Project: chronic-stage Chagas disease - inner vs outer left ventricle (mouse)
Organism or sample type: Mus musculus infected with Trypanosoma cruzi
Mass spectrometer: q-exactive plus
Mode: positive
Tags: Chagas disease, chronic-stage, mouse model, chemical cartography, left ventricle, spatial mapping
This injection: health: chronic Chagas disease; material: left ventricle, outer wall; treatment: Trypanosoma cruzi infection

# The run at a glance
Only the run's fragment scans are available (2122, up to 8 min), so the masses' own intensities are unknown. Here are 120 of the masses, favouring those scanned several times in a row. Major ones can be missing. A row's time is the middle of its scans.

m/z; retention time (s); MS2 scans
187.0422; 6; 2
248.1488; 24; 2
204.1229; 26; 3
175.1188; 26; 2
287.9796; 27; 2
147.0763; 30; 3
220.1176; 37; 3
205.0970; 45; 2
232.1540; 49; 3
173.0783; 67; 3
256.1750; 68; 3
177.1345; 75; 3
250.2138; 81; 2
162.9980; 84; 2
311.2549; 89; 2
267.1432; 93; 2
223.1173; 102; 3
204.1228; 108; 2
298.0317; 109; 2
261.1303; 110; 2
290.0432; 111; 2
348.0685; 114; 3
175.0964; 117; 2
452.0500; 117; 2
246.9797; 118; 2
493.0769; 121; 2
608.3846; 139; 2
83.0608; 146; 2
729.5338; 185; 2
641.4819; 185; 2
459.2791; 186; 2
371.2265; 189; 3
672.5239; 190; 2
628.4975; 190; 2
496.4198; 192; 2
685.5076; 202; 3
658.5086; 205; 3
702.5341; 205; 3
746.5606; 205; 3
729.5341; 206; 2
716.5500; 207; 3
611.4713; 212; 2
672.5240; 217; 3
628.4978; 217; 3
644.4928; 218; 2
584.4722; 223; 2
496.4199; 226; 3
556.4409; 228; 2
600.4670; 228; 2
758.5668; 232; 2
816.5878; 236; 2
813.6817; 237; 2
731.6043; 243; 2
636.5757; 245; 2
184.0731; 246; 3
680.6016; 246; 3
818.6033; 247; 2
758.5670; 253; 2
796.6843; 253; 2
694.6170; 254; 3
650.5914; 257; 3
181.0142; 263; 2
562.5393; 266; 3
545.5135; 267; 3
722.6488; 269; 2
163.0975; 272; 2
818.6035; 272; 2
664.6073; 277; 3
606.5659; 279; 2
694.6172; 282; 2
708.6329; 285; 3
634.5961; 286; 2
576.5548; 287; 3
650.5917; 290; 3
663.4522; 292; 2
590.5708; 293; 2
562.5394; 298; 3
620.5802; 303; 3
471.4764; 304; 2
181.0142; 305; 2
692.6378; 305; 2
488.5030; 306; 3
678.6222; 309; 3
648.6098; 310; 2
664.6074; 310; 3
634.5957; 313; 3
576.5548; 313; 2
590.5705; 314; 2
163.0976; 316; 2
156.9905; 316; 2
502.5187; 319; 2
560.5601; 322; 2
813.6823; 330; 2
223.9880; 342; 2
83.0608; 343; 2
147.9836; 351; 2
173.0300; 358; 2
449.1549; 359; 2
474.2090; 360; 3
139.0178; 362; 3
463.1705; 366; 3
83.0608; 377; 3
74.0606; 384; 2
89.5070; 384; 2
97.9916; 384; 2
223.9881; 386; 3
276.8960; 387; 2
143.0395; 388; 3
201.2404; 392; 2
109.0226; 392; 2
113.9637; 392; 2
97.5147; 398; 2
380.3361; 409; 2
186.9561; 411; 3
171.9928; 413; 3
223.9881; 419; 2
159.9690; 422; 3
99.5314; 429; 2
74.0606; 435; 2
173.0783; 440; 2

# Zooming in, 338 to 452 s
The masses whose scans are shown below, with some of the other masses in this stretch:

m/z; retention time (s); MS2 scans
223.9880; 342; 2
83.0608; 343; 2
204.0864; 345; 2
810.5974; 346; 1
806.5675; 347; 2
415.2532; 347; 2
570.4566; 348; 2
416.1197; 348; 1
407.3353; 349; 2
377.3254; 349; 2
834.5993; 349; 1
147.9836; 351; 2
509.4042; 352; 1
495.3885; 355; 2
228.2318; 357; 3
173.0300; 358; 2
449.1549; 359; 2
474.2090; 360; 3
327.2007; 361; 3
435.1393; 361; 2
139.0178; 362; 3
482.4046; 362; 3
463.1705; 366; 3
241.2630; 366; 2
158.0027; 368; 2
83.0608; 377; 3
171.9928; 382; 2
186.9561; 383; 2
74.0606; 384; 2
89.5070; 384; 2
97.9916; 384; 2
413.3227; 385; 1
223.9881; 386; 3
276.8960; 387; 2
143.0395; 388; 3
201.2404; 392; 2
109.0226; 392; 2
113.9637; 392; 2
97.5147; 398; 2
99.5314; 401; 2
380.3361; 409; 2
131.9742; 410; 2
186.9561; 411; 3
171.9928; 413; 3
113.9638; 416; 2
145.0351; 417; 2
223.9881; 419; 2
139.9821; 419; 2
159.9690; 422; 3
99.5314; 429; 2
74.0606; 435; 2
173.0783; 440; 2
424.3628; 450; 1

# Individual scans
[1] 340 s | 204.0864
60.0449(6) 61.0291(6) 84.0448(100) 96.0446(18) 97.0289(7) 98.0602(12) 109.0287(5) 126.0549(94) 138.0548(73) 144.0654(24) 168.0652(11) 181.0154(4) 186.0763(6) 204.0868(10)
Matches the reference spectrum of N-acetylglucosamine. Formula C8H15NO6, ion [M+H-H2O]+, structure CC(=O)NC1C(O)OC(CO)C(O)C1O. The spectrum does not separate it from N-Acetyl-D-Mannosamine (CC(=O)NC(C=O)C(O)C(O)C(O)CO). Compound class: Organic oxygen compounds / Organooxygen compounds.
Peak formulas, by exact mass:
- 60.0449: C2H6NO+
- 61.0291: C2H5O2+
- 84.0448: C4H6NO+
- 96.0446: C5H6NO+
- 97.0289: C5H5O2+
- 98.0602: C5H8NO+
- 109.0287: C6H5O2+
- 126.0549: C6H8NO2+ loss of C2H6O3
- 138.0548: C7H8NO2+
- 144.0654: C6H10NO3+ loss of C2H4O2
- 168.0652: C8H10NO3+ loss of 2 H2O
- 186.0763: C8H12NO4+ loss of H2O
- 204.0868: C8H14NO5+ (precursor)

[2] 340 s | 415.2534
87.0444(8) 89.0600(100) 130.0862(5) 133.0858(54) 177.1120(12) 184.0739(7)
C18H38O10, [M+H]+: Nonaethylene glycol or an isomer (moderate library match). OCCOCCOCCOCCOCCOCCOCCOCCOCCO. Class: Organooxygen compounds.
Peak formulas, by exact mass:
- 87.0444: C4H7O2+
- 89.0600: C4H9O2+

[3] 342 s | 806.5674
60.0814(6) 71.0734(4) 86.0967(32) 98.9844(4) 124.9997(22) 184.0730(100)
Fragments are those of a phosphatidylcholine. Mass fits PC 38:6, C46H80NO8P, as [M+H]+.
Peak formulas, by exact mass:
- 60.0814: C3H10N+
- 86.0967: C5H12N+
- 98.9844: H4O4P+
- 124.9997: C2H6O4P+
- 184.0730: C5H15NO4P+

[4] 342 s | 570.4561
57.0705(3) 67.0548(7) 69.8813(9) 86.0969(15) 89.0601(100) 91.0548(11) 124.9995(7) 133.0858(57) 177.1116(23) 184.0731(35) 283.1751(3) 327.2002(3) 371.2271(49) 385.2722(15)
Small ions: 91.0548 C7H7+, 89.0601 C4H9O2+, 86.0969 C5H12N+, 67.0548 C5H7+. Possible markers: 89.0601 (polyethylene glycol unit).

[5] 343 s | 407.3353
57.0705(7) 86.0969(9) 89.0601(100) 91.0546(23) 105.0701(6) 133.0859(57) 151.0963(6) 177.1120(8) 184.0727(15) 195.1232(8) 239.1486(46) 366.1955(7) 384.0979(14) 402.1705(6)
Level 3: C22H46O6 | [M+H]+ | Laureth-5 or isomer | CCCCCCCCCCCCOCCOCCOCCOCCOCCO Branching and double-bond position are not determined by this spectrum.
Peak formulas, by exact mass:
- 57.0705: C4H9+
- 151.0963: C6H15O4+
- 195.1232: C8H19O5+
- 239.1486: C10H23O6+

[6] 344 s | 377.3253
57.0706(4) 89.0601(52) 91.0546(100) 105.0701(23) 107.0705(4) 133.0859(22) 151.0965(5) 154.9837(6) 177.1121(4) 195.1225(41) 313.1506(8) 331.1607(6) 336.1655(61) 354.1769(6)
Ion C21H45O5+, likely [M+H]+ of C21H44O5; structure open. Estimated probability 0.98. Likely class: Organooxygen compounds.
Peak formulas, by exact mass:
- 57.0706: C4H9+
- 91.0546: C7H7+
- 105.0701: C8H9+
- 107.0705: C4H11O3+
- 151.0965: C6H15O4+
- 195.1225: C8H19O5+
Candidates for C21H44O5 [M+H]+, with the chance of each:
- 2-[2-[2-(2-tridecoxyethoxy)ethoxy]ethoxy]ethanol, CCCCCCCCCCCCCOCCOCCOCCOCCO (30%)
- none of these (70%)

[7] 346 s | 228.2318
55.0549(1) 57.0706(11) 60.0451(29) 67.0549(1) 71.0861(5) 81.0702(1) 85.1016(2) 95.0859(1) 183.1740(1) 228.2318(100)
The ion is C14H30NO+. Estimated probability 0.99.
Peak formulas, by exact mass:
- 57.0706: C4H9+
- 60.0451: C2H6NO+
- 71.0861: C5H11+
- 85.1016: C6H13+
- 95.0859: C7H11+
- 228.2318: C14H30NO+ (precursor)

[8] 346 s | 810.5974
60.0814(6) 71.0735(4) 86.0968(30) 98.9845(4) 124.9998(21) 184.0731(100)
Fragments are those of a phosphatidylcholine. Mass fits PC 38:4, C46H84NO8P, as [M+H]+. Sum composition; the individual chains are not resolved.
Peak formulas, by exact mass:
- 60.0814: C3H10N+
- 86.0968: C5H12N+
- 124.9998: C2H6O4P+
- 184.0731: C5H15NO4P+

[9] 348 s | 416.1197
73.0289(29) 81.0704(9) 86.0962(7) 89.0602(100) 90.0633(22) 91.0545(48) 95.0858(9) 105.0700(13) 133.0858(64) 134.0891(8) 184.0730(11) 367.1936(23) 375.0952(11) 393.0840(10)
Small ions: 105.0700 C8H9+, 95.0858 C7H11+, 91.0545 C7H7+, 89.0602 C4H9O2+, 86.0962 C5H12N+, 81.0704 C6H9+, 73.0289 C3H5O2+. Possible markers: 91.0545 (benzyl or tropylium), 89.0602 (polyethylene glycol unit).

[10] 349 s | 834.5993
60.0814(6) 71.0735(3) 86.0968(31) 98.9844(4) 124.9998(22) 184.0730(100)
phosphatidylcholine; PC 40:6; C48H84NO8P; [M+H]+.
Peak formulas, by exact mass:
- 60.0814: C3H10N+
- 86.0968: C5H12N+
- 124.9998: C2H6O4P+
- 184.0730: C5H15NO4P+

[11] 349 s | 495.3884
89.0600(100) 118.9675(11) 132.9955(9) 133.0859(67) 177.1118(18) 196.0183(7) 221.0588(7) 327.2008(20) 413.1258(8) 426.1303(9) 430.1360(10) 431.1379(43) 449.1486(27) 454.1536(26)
Ion C26H55O8+, likely [M+H]+ of C26H54O8; structure open. Estimated probability 0.92. Likely class: Organooxygen compounds.
Peak formulas, by exact mass:
- 89.0600: C4H9O2+
- 327.2008: C14H31O8+
Candidates for C26H54O8 [M+H]+, with the chance of each:
- Dodecylheptaglycol, CCCCCCCCCCCCOCCOCCOCCOCCOCCOCCOCCO (41%)
- CCCCCCCCCCCCOOCCOCCOCCOCCOCCOCCOCC (4%)
- none of these (55%)

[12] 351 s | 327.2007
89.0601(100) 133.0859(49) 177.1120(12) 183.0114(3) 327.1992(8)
The ion is C14H31O8+. Estimated probability 1.00. Likely class: Organooxygen compounds.
Peak formulas, by exact mass:
- 89.0601: C4H9O2+
- 327.1992: C14H31O8+ (precursor)

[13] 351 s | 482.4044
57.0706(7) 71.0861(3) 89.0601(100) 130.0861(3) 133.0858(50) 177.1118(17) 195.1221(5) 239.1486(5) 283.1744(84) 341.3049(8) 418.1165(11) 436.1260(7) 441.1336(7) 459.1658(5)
Ion C25H56NO7+, likely [M+NH4]+ of C25H52O7; structure open. Estimated probability 0.90. Likely class: Organooxygen compounds.
Peak formulas, by exact mass:
- 57.0706: C4H9+
- 195.1221: C8H19O5+
- 239.1486: C10H23O6+
- 283.1744: C12H27O7+
Candidates for C25H52O7 [M+NH4]+, with the chance of each:
- CCCCCCCCCCCCCOCCOCCOCCOCCOCCOCCO (28%)
- CCCCCCCCCCCC(C)OCCOCCOCCOCCOCCOCCO (in silico) (6%)
- none of these (66%)

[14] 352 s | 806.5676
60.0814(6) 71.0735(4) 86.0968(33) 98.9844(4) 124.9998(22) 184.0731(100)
PC 38:6, C46H80NO8P, [M+H]+; phosphatidylcholine by its class-specific fragments.
Peak formulas, by exact mass:
- 60.0814: C3H10N+
- 86.0968: C5H12N+
- 124.9998: C2H6O4P+
- 184.0731: C5H15NO4P+

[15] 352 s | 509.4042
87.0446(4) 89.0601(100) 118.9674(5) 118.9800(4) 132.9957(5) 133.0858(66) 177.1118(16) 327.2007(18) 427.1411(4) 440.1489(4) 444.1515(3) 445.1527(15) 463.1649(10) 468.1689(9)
Ion C27H57O8+, likely [M+H]+ of C27H56O8; structure open. Estimated probability 0.93. Likely class: Organooxygen compounds.
Peak formulas, by exact mass:
- 327.2007: C14H31O8+
Candidates for C27H56O8 [M+H]+, with the chance of each:
- CCCCCCCCCCCCCOCCOCCOCCOCCOCCOCCOCCO (17%)
- CCCCCCCCCCCC(C)OCCOCCOCCOCCOCCOCCOCCO (in silico) (8%)
- CC(C)CCCCCCCCCCOCCOCCOCCOCCOCCOCCOCCO (4%)
- none of these (71%)

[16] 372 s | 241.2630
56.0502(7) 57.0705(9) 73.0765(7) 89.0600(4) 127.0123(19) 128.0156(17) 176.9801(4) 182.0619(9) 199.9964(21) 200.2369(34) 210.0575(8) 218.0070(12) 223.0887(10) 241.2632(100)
The ion is C15H33N2+. This scan alone may not settle the call.

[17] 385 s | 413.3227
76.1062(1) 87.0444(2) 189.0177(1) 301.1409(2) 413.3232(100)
The ion is C22H46NaO5+. This ion alone may not settle the call.

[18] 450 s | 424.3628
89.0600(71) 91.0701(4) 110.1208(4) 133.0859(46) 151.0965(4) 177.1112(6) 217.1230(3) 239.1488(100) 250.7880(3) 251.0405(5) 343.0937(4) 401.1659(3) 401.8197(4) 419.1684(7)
Likely Laureth-5, CCCCCCCCCCCCOCCOCCOCCOCCOCCO or a close isomer (C22H46O6, [M+NH4]+). Estimated probability 0.76. Likely class: Organooxygen compounds.
Peak formulas, by exact mass:
- 151.0965: C6H15O4+
- 239.1488: C10H23O6+
Candidates for C22H46O6 [M+NH4]+, with the chance of each:
- Laureth-5, CCCCCCCCCCCCOCCOCCOCCOCCOCCO (37%)
- CCCCCCCCCCC(C)OCCOCCOCCOCCOCCO (17%)
- CCCCCCCCCC(CC)OCCOCCOCCOCCOCCO (9%)
- CCCCCCCC(CCCC)OCCOCCOCCOCCOCCO (4%)
- none of these (33%)

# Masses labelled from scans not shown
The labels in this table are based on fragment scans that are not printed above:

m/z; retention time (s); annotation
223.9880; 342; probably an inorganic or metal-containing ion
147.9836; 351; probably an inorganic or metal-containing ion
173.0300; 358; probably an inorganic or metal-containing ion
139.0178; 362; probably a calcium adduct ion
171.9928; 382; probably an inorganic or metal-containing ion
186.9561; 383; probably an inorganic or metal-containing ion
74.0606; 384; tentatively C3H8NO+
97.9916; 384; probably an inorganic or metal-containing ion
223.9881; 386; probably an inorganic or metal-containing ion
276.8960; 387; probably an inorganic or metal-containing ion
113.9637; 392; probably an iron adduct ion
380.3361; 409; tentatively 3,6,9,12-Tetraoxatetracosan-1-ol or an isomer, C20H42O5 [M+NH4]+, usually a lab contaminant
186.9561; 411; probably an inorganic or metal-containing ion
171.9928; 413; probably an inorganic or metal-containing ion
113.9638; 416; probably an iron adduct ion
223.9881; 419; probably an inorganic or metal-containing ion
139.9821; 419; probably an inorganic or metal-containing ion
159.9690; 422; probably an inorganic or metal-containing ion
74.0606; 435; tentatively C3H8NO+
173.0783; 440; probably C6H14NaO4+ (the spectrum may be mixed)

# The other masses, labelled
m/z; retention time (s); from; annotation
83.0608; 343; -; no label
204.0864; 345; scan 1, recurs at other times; putatively N-acetylglucosamine or an isomer, C8H15NO6 [M+H-H2O]+ (perhaps background, or a peak's tail)
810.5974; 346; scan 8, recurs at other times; PC 38:4, C46H84NO8P [M+H]+ (perhaps background, or a peak's tail)
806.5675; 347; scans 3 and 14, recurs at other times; PC 38:6, C46H80NO8P [M+H]+ (perhaps background, or a peak's tail)
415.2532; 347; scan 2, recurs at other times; tentatively Nonaethylene glycol or an isomer, C18H38O10 [M+H]+, usually a lab contaminant (perhaps background, or a peak's tail)
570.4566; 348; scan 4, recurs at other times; no label (perhaps background, or a peak's tail)
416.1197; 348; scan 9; no label
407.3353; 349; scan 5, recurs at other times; tentatively Laureth-5 or an isomer, C22H46O6 [M+H]+, usually a lab contaminant (perhaps background, or a peak's tail)
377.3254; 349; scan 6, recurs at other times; probably C21H44O5 [M+H]+ (perhaps background, or a peak's tail)
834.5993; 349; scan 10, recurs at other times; PC 40:6, C48H84NO8P [M+H]+ (perhaps background, or a peak's tail)
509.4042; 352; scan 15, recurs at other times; probably C27H56O8 [M+H]+ (perhaps background, or a peak's tail)
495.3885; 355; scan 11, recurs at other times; probably C26H54O8 [M+H]+ (perhaps background, or a peak's tail)
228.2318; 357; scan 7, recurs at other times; C14H30NO+ (perhaps background, or a peak's tail)
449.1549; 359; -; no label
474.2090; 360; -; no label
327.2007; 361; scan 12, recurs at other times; C14H31O8+ (perhaps background, or a peak's tail)
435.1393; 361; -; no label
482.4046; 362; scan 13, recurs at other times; probably C25H52O7 [M+NH4]+ (perhaps background, or a peak's tail)
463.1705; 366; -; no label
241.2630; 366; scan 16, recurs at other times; probably C15H33N2+ (perhaps background, or a peak's tail)
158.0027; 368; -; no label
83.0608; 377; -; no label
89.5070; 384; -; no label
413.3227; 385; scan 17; probably C22H46NaO5+
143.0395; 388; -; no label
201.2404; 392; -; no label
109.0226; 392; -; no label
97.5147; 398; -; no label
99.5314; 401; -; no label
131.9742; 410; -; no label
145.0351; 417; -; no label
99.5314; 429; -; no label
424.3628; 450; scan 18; likely Laureth-5 or an isomer, C22H46O6 [M+NH4]+, usually a lab contaminant